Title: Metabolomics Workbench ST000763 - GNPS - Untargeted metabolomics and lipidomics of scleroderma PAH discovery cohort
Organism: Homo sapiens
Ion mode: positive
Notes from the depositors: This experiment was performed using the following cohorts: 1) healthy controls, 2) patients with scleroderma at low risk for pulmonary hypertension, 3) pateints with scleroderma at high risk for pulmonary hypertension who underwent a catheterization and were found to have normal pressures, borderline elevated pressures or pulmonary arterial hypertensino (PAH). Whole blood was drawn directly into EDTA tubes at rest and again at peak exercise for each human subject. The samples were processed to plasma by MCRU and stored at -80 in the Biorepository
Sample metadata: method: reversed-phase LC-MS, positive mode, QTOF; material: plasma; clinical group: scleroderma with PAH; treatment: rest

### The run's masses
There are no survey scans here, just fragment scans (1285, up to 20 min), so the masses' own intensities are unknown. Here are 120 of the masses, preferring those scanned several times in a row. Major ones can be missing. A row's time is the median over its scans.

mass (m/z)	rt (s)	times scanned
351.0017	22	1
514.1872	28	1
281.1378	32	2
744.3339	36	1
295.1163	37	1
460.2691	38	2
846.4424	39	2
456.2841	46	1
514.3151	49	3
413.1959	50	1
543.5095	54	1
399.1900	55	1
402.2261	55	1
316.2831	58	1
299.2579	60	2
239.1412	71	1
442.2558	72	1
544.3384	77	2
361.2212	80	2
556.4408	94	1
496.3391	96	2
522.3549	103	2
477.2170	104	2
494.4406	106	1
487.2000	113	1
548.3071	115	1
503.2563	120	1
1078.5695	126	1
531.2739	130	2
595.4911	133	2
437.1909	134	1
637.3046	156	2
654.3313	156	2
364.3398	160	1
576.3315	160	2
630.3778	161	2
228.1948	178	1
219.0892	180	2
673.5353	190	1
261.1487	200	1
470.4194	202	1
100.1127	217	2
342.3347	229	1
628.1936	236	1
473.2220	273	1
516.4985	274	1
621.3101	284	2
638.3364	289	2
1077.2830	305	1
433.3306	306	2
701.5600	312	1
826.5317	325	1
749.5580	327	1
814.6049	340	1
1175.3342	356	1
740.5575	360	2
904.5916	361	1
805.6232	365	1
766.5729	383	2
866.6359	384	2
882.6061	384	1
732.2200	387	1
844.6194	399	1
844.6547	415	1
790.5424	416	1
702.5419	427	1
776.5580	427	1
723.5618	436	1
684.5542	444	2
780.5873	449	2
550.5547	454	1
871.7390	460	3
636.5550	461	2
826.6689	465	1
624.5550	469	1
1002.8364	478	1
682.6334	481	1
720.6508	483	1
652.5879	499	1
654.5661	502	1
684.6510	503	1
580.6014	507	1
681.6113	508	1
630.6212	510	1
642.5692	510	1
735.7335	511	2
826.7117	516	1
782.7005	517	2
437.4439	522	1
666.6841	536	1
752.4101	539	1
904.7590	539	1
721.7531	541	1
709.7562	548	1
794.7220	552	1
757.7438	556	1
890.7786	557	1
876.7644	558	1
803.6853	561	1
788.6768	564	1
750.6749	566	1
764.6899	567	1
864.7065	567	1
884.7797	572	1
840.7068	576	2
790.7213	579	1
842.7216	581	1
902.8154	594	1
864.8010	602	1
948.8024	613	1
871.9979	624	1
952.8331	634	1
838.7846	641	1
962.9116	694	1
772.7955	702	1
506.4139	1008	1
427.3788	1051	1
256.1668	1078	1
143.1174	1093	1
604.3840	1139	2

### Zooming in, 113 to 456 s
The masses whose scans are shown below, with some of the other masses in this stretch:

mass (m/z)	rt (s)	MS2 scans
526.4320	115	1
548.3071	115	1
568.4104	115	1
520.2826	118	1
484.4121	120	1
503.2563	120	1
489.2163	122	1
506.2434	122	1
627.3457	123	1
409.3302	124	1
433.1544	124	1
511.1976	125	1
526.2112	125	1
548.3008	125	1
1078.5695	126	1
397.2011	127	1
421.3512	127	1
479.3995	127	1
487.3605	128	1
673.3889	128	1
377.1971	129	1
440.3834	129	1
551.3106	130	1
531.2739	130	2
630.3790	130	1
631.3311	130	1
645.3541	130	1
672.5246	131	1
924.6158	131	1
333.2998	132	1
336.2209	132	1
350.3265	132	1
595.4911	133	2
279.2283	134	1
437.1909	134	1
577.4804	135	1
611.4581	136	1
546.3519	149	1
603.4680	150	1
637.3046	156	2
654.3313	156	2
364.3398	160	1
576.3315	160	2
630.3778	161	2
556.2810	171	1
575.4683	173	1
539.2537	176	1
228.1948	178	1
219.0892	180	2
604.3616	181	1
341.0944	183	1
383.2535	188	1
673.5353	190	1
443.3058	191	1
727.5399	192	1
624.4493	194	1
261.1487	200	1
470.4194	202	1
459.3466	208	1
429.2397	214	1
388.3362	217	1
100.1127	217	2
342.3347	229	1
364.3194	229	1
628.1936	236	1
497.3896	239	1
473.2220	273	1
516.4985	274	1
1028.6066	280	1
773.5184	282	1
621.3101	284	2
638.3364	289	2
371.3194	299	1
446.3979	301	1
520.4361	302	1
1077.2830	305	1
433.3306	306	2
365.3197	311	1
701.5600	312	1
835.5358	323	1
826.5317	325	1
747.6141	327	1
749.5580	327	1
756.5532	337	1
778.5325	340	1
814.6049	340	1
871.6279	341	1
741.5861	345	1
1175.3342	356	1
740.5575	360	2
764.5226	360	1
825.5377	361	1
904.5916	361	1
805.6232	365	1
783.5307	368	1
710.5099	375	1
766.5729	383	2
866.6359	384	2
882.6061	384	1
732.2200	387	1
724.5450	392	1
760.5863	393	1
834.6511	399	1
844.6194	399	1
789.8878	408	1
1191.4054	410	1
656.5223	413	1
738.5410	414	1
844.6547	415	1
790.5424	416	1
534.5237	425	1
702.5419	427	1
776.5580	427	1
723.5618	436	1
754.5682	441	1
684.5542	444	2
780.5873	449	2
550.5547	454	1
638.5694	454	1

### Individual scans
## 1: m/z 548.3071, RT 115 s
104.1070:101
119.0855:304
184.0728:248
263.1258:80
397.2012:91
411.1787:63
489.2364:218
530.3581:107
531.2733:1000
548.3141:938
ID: Small ions: 119.0855 C9H11+, 104.1070 C5H14NO+. No confident formula. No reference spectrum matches.

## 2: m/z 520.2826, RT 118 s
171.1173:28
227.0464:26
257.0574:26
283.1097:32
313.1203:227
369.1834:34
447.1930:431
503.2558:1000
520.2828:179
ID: Precursor loses NH3 to 503.2558. Candidate ion formulas, none certain: C28H43NO6P+ 0.26; C30H38N3O5+ 0.11. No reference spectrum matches.

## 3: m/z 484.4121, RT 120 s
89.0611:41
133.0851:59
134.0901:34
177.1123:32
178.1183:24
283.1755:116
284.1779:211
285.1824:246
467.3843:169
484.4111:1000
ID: Best ion formula, uncertain: C25H56NO7+. The selected precursor is its M+2 isotope peak.

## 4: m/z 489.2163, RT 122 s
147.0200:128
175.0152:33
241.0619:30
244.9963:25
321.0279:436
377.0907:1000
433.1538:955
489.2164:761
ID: Best ion formula, uncertain: C23H39O7P2+. This ion alone may not settle the call.
Peak formulas, by exact mass:
- 147.0200 = C5H8O3P+
- 321.0279 = C11H15O7P2+ (C12H24 lost)
- 377.0907 = C15H23O7P2+ (C8H16 lost)
- 433.1538 = C19H31O7P2+ (C4H8 lost)
- 489.2164 = C23H39O7P2+ precursor

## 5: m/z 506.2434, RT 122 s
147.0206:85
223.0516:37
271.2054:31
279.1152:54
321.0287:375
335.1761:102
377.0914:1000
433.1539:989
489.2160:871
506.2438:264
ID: C23H42NO7P2+; most likely C23H38O7P2 as [M+NH4]+. No structure assigned.
Peak formulas, by exact mass:
- 147.0206 = C5H8O3P+
- 279.1152 = C15H20O3P+
- 321.0287 = C11H15O7P2+ (C12H27N lost)
- 377.0914 = C15H23O7P2+ (C8H19N lost)
- 433.1539 = C19H31O7P2+ (C4H11N lost)
- 489.2160 = C23H39O7P2+ (NH3 lost)
- 506.2438 = C23H42NO7P2+ precursor
Ranked candidates for C23H38O7P2 [M+NH4]+:
- CC(C)(C)c1cc(C(C)(C)C)c(OP2OCC3(CO2)COP(=O)(O)OC3)c(C(C)(C)C)c1 (in silico): 18%
- something else: 82%

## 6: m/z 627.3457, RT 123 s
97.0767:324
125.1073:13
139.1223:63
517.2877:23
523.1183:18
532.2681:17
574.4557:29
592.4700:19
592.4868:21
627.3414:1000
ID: Small ions: 139.1223 C8H15N2+, 97.0767 C5H9N2+. No confident formula. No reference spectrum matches.

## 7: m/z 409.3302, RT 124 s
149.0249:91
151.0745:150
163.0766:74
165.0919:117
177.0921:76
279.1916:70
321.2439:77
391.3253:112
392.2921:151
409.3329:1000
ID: Best ion formula, uncertain: C25H45O4+.

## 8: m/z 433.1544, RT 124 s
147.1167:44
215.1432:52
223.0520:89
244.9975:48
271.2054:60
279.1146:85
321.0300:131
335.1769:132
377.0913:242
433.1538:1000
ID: Best ion formula, uncertain: C24H27NaO4P+. This ion alone may not settle the call.
Peak formulas, by exact mass:
- 147.1167 = C11H15+
- 215.1432 = C15H19O+
- 244.9975 = C10H7NaO4P+ (C14H20 lost)
- 321.0300 = C16H11NaO4P+ (C8H16 lost)
- 377.0913 = C20H19NaO4P+ (C4H8 lost)
- 433.1538 = C24H27NaO4P+ precursor

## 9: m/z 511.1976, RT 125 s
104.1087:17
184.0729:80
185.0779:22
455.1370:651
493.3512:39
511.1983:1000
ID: Appears at about the same time as scan 5, and the two masses fit one molecule, C23H38O7P2, as [M+NH4]+ there and [M+Na]+ here. That would make the ion C23H38NaO7P2+.
Peak formulas, by exact mass:
- 455.1370 = C19H30NaO7P2+ (C4H8 lost)
- 511.1983 = C23H38NaO7P2+ precursor

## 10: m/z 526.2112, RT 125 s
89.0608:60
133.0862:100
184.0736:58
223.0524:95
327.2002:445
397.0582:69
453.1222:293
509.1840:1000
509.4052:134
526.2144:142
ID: Precursor loses NH3 to 509.1840. Small ions: 133.0862 C6H13O3+. No confident formula. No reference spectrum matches.

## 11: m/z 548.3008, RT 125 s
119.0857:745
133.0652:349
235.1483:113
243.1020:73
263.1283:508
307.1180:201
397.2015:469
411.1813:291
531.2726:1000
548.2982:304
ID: C33H42NO6+; most likely C33H38O6 as [M+NH4]+. No structure assigned.
Peak formulas, by exact mass:
- 119.0857 = C9H11+
- 133.0652 = C9H9O+
- 235.1483 = C18H19+
- 243.1020 = C15H15O3+
- 263.1283 = C15H19O4+
- 307.1180 = C16H19O6+
- 397.2015 = C24H29O5+ (C9H13NO lost)
- 411.1813 = C24H27O6+ (C9H15N lost)
- 531.2726 = C33H39O6+ (NH3 lost)
- 548.2982 = C33H42NO6+ precursor

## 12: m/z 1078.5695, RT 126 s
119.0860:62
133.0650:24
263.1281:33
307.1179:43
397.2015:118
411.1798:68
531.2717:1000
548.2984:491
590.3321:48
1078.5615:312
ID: Appears at about the same time as scan 11, and the two masses fit one molecule, C33H38O6, as [M+NH4]+ there and [2M+NH4]+ here. So this ion is probably C66H80NO12+.

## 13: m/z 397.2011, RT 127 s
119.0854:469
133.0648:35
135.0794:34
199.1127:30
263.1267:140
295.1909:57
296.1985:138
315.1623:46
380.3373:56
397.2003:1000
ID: Best ion formula, uncertain: C24H29O5+.
Peak formulas, by exact mass:
- 119.0854 = C9H11+
- 133.0648 = C9H9O+
- 135.0794 = C9H11O+
- 199.1127 = C14H15O+ (C10H14O4 lost)
- 263.1267 = C15H19O4+ (C9H10O lost)
- 397.2003 = C24H29O5+ precursor
Ranked candidates for C24H30O6 [M+H-H2O]+:
- Dimethyldibenzylidene sorbitol, Cc1ccc(C2OC3COC(c4ccc(C)c(C)c4)OC3C(C(O)CO)O2)cc1C: 17%
- something else: 83%

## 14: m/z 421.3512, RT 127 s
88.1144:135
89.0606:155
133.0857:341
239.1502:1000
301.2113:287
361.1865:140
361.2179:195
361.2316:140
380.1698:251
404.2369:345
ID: Best ion formula, uncertain: C23H49O6+. This scan alone may not settle the call.

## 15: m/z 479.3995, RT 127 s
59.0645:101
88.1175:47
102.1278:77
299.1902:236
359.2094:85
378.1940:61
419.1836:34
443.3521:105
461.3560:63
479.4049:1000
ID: Small ions: 102.1278 C6H16N+. No confident formula. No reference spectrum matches.

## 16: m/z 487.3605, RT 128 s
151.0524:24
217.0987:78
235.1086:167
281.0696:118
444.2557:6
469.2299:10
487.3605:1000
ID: Composition C25H52NaO7+; not identified further. This ion alone may not settle the call.

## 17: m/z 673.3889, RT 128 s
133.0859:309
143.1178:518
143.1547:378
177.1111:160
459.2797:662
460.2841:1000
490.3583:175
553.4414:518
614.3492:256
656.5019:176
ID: Small ions: 143.1547 C8H19N2+. No confident formula. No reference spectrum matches.

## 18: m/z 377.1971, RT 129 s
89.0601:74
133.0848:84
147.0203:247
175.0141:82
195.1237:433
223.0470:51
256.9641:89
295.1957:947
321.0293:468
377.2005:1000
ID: Best ion formula, uncertain: C16H34NaO6S+. This spectrum alone may not be enough to confirm it.

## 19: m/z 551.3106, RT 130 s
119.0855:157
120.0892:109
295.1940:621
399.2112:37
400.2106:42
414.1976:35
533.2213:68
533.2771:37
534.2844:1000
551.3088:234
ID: Precursor loses NH3 to 534.2844. Small ions: 119.0855 C9H11+. No confident formula. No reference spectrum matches.

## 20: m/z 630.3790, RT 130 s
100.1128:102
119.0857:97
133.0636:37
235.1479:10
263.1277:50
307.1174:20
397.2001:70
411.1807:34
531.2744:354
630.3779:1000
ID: Small ions: 119.0857 C9H11+, 100.1128 C6H14N+. No confident formula. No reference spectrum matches.

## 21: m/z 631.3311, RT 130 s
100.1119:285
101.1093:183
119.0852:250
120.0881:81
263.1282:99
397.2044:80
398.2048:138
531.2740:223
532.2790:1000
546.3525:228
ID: Small ions: 119.0852 C9H11+, 100.1119 C6H14N+. No confident formula. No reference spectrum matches.

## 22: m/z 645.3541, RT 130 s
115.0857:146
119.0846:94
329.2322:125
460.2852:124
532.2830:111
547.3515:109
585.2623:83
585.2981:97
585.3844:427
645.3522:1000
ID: Small ions: 119.0846 C9H11+, 115.0857 C5H11N2O+. No confident formula. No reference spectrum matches.

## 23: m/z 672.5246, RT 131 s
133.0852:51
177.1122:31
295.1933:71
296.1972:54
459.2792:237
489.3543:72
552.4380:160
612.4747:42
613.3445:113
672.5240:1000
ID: Best ion formula, uncertain: C34H74NO11+. Class: Organooxygen compounds.
Peak formulas, by exact mass:
- 133.0852 = C6H13O3+
- 177.1122 = C8H17O4+
- 295.1933 = C20H25NO+•
- 296.1972 = C17H28O4+•
- 459.2792 = C20H43O11+
- 552.4380 = C33H60O6+•
- 672.5240 = C34H74NO11+ precursor

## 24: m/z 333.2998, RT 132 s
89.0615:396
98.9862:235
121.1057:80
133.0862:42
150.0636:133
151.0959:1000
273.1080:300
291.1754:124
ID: Composition C19H41O4+; not identified further. This scan alone may not settle the call.

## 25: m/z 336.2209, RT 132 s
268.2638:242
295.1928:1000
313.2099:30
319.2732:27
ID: Candidate ion formulas, none certain: C16H34NO4S+ 0.18. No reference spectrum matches.

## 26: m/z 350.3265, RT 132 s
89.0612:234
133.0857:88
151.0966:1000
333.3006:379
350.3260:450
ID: [M+NH4]+ of C19H40O4; a weak lead is 2-[2-(2-tridecoxyethoxy)ethoxy]ethanol, CCCCCCCCCCCCCOCCOCCOCCO or something close to it. Class: Organooxygen compounds.
Peak formulas, by exact mass:
- 151.0966 = C6H15O4+ (C13H29N lost)
- 333.3006 = C19H41O4+ (NH3 lost)
- 350.3260 = C19H44NO4+ precursor

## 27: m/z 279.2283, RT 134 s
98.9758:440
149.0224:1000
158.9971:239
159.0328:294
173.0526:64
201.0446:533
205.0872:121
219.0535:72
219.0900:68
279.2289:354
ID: Best ion formula, uncertain: C16H32NaO2+. This ion alone may not settle the call. Some main peaks are unassigned, so the spectrum may be mixed.

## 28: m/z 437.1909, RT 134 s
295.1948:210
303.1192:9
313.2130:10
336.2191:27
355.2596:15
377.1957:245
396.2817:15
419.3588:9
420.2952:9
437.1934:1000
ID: Candidate ion formulas, none certain: C21H29N2O8+ 0.21. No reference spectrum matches.

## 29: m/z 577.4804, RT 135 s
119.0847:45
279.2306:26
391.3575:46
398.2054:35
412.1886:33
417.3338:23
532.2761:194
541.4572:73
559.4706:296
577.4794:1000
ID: C36H65O5+; most likely C36H64O5 as [M+H]+. No structure assigned. This scan alone may not settle the call.
Peak formulas, by exact mass:
- 119.0847 = C9H11+
- 279.2306 = C18H31O2+
- 391.3575 = C26H47O2+ (C10H18O3 lost)
- 417.3338 = C27H45O3+ (C9H20O2 lost)
- 559.4706 = C36H63O4+ (H2O lost)
- 577.4794 = C36H65O5+ precursor

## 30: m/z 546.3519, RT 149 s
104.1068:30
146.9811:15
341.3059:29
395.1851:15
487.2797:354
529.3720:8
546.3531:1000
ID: Likely the lipid LPC 18:0 (C26H54NO7P, [M+Na]+).
Peak formulas, by exact mass:
- 104.1068 = C5H14NO+
- 146.9811 = C2H5NaO4P+
- 341.3059 = C21H41O3+
- 487.2797 = C23H45NaO7P+ (C3H9N lost)
- 546.3531 = C26H54NNaO7P+ precursor

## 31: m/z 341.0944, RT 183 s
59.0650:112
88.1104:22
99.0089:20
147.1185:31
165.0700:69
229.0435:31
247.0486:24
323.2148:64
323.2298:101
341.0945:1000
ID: Best ion formula, uncertain: C19H18O4P+. This scan alone may not settle the call.

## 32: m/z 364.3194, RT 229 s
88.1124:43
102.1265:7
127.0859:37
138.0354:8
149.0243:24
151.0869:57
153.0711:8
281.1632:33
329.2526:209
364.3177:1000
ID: Best ion formula, uncertain: C21H43NNaO2+. This ion alone may not settle the call.

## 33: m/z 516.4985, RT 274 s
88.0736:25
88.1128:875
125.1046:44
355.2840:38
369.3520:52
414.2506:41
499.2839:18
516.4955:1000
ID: Best ion formula, uncertain: C31H66NO4+. Class: Glycerolipids. This scan alone may not settle the call.

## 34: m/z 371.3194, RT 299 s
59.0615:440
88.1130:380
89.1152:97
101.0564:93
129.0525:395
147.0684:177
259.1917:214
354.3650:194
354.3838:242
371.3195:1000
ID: No confident formula. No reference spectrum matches.

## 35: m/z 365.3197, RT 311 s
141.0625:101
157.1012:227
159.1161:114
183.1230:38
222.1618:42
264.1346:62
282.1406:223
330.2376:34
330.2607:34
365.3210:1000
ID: Small ions: 159.1161 C12H15+, 157.1012 C12H13+. No confident formula. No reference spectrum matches.

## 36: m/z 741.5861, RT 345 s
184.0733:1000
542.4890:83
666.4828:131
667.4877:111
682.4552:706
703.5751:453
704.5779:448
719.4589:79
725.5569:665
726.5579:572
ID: Best ion formula, uncertain: C40H83N2NaO6P+.
Peak formulas, by exact mass:
- 725.5569 = C39H79N2NaO6P+ (CH4 lost)

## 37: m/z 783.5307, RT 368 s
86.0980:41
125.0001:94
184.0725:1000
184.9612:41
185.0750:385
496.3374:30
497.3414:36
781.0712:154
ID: Likely the lipid PC 34:6;O (C42H72NO9P, [M+NH4]+).
Peak formulas, by exact mass:
- 125.0001 = C2H6O4P+
- 184.0725 = C5H15NO4P+

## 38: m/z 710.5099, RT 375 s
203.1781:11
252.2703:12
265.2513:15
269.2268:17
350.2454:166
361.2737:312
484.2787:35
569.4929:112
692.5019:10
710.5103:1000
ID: Best ion formula, uncertain: C40H73NO7P+.
Peak formulas, by exact mass:
- 265.2513 = C18H33O+
- 269.2268 = C20H29+
- 350.2454 = C17H37NO4P+
- 361.2737 = C23H37O3+
- 569.4929 = C38H65O3+ (C2H8NO4P lost)
- 710.5103 = C40H73NO7P+ precursor

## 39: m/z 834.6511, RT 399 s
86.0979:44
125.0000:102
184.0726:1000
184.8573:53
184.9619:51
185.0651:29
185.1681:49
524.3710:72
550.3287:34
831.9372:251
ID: Tentatively the lipid SM 44:6;O2 (C49H89N2O6P, [M+H]+). The selected precursor is its M+1 isotope peak.

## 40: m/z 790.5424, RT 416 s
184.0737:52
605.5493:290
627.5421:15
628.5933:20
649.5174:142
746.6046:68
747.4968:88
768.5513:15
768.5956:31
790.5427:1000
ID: Best ion formula, uncertain: C45H77NO8P+.
Peak formulas, by exact mass:
- 184.0737 = C5H15NO4P+
- 605.5493 = C39H73O4+ (C6H4NO4P lost)
- 747.4968 = C43H72O8P+ (C2H5N lost)
- 790.5427 = C45H77NO8P+ precursor

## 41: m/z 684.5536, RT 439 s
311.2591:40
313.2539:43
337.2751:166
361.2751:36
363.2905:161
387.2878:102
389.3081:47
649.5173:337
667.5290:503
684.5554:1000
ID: diacylglycerol; DG 40:7; C43H70O5; [M+NH4]+.
Peak formulas, by exact mass:
- 311.2591 = C19H35O3+
- 313.2539 = C22H33O+
- 337.2751 = C21H37O3+
- 361.2751 = C23H37O3+
- 363.2905 = C23H39O3+
- 387.2878 = C25H39O3+
- 649.5173 = C43H69O4+ (H2O + NH3 lost)
- 667.5290 = C43H71O5+ (NH3 lost)
- 684.5554 = C43H74NO5+ precursor

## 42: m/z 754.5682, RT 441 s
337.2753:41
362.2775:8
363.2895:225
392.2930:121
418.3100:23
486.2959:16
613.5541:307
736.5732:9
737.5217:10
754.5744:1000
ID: Tentatively the lipid PE O-38:4 (C43H80NO7P, [M+H]+).
Peak formulas, by exact mass:
- 337.2753 = C21H37O3+
- 363.2895 = C23H39O3+
- 418.3100 = C22H45NO4P+
- 486.2959 = C25H45NO6P+
- 613.5541 = C41H73O3+ (C2H8NO4P lost)
- 754.5744 = C43H81NO7P+ precursor

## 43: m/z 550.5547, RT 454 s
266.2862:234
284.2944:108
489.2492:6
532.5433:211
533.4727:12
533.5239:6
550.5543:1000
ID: C36H72NO2+; most likely C36H71NO2 as [M+H]+. No structure assigned.
Peak formulas, by exact mass:
- 284.2944 = C18H38NO+
- 532.5433 = C36H70NO+ (H2O lost)
- 550.5543 = C36H72NO2+ precursor
Ranked candidates for C36H71NO2 [M+H]+:
- N-[(E,2S,3R)-3-hydroxyoctadec-4-en-2-yl]octadecanamide, CCCCCCCCCCCCCC=CC(O)C(C)NC(=O)CCCCCCCCCCCCCCCCC: 6%
- something else: 94%

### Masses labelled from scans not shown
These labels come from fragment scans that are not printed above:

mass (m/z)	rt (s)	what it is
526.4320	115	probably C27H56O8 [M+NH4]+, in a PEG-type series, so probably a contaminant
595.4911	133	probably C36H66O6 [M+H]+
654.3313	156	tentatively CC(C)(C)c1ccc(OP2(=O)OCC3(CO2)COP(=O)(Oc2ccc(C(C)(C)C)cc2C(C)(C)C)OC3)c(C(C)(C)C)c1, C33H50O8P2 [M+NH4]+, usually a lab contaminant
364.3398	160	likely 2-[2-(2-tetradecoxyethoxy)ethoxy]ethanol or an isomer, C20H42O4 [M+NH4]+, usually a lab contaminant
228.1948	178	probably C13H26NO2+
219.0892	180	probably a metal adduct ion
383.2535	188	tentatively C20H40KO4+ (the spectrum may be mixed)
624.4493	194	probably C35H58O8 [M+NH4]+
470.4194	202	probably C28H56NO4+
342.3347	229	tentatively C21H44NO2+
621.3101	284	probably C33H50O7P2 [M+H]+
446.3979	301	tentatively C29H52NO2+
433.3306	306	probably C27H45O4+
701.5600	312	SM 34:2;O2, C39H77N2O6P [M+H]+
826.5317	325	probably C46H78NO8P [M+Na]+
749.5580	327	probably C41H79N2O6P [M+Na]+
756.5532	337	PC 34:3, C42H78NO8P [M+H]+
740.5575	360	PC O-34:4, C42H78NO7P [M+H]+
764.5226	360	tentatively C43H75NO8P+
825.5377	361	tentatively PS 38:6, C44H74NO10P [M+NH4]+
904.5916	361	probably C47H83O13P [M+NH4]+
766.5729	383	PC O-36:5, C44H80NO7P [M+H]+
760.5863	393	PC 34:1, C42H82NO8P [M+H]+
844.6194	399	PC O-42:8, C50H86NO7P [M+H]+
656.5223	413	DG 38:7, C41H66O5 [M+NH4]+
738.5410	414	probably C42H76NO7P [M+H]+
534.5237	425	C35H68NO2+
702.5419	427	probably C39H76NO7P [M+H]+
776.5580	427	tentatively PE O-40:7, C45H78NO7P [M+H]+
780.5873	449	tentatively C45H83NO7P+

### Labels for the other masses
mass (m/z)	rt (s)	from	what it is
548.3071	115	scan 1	no label
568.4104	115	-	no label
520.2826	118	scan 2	no label
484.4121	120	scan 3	perhaps an isotope peak of C25H56NO7+
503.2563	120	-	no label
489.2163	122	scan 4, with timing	probably [M+H]+ of the molecule that gives 506.2434 (C23H38O7P2)
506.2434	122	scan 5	probably C23H38O7P2 [M+NH4]+
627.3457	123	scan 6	no label
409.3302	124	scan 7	tentatively C25H45O4+
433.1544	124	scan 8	tentatively C24H27NaO4P+
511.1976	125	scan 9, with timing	probably [M+Na]+ of the molecule that gives 506.2434 (C23H38O7P2)
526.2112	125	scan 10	no label
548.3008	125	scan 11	probably C33H38O6 [M+NH4]+
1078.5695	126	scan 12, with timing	probably [2M+NH4]+ of the molecule that gives 548.3008 (C33H38O6)
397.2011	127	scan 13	tentatively C24H29O5+
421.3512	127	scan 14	tentatively C23H49O6+
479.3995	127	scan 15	no label
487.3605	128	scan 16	probably C25H52NaO7+
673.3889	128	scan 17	no label
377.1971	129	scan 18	tentatively C16H34NaO6S+
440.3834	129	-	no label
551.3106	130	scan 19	no label
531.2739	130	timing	probably [M+H]+ of the molecule that gives 548.3008 (C33H38O6)
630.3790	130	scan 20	no label
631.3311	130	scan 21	no label
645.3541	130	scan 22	no label
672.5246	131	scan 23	tentatively C34H74NO11+
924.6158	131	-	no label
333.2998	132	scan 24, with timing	probably [M+H]+ of the molecule that gives 350.3265 (tentatively 2-[2-(2-tridecoxyethoxy)ethoxy]ethanol or an isomer), usually a lab contaminant
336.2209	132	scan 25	no label
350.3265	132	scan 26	tentatively 2-[2-(2-tridecoxyethoxy)ethoxy]ethanol or an isomer, C19H40O4 [M+NH4]+, usually a lab contaminant
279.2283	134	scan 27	tentatively C16H32NaO2+ (the spectrum may be mixed)
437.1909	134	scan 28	no label
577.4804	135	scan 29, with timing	probably [M+H-H2O]+ of the molecule that gives 595.4911 (C36H66O6)
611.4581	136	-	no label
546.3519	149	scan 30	likely LPC 18:0, C26H54NO7P [M+Na]+
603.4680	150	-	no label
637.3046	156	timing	probably [M+H]+ of the molecule that gives 654.3313 (C33H50O8P2), usually a lab contaminant
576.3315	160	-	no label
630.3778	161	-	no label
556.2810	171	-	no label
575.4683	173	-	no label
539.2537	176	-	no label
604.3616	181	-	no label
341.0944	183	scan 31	tentatively C19H18O4P+
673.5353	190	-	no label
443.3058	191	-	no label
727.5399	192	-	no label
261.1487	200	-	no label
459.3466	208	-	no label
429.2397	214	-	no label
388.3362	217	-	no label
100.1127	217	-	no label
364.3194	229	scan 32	tentatively C21H43NNaO2+
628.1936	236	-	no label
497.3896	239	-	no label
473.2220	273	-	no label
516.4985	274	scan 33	tentatively C31H66NO4+
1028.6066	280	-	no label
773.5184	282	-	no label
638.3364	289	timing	probably [M+NH4]+ of the molecule that gives 621.3101 (C33H50O7P2)
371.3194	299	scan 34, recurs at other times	no label (perhaps background, or a peak's tail)
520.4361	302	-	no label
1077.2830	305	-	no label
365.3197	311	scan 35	no label
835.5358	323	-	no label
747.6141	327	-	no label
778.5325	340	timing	probably [M+Na]+ of the molecule that gives 756.5532 (PC 34:3)
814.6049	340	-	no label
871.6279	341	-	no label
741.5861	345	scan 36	tentatively C40H83N2NaO6P+
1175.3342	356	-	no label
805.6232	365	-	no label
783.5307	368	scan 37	likely PC 34:6;O, C42H72NO9P [M+NH4]+
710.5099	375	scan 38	tentatively C40H73NO7P+
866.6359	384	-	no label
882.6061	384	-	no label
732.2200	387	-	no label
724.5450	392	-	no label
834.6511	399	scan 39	perhaps an isotope peak of C49H90N2O6P+
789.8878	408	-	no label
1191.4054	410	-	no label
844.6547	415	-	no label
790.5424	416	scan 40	tentatively C45H77NO8P+
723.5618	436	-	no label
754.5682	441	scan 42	tentatively PE O-38:4, C43H80NO7P [M+H]+
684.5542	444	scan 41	DG 40:7, C43H70O5 [M+NH4]+
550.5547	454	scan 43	probably C36H71NO2 [M+H]+
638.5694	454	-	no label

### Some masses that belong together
- At 122 s, 3 masses probably come from one molecule, C23H38O7P2: 506.2434 [M+NH4]+, 489.2163 [M+H]+ and 511.1976 [M+Na]+.
- At 125 s, 3 masses probably come from one molecule, C33H38O6: 548.3008 [M+NH4]+, 531.2739 [M+H]+ and 1078.5695 [2M+NH4]+.
- At 132 s, 2 masses probably come from one molecule, tentatively 2-[2-(2-tridecoxyethoxy)ethoxy]ethanol or an isomer (C19H40O4), usually a lab contaminant: 350.3265 [M+NH4]+ and 333.2998 [M+H]+.
- At 133 s, 2 masses probably come from one molecule, C36H66O6: 595.4911 [M+H]+ and 577.4804 [M+H-H2O]+.
- At 156 s, 2 masses probably come from one molecule, tentatively CC(C)(C)c1ccc(OP2(=O)OCC3(CO2)COP(=O)(Oc2ccc(C(C)(C)C)cc2C(C)(C)C)OC3)c(C(C)(C)C)c1 (C33H50O8P2), usually a lab contaminant: 654.3313 [M+NH4]+ and 637.3046 [M+H]+.
- At 284 s, 2 masses probably come from one molecule, C33H50O7P2: 621.3101 [M+H]+ and 638.3364 [M+NH4]+.
- At 337 s, 2 masses probably come from one molecule, PC 34:3 (C42H78NO8P): 756.5532 [M+H]+ and 778.5325 [M+Na]+.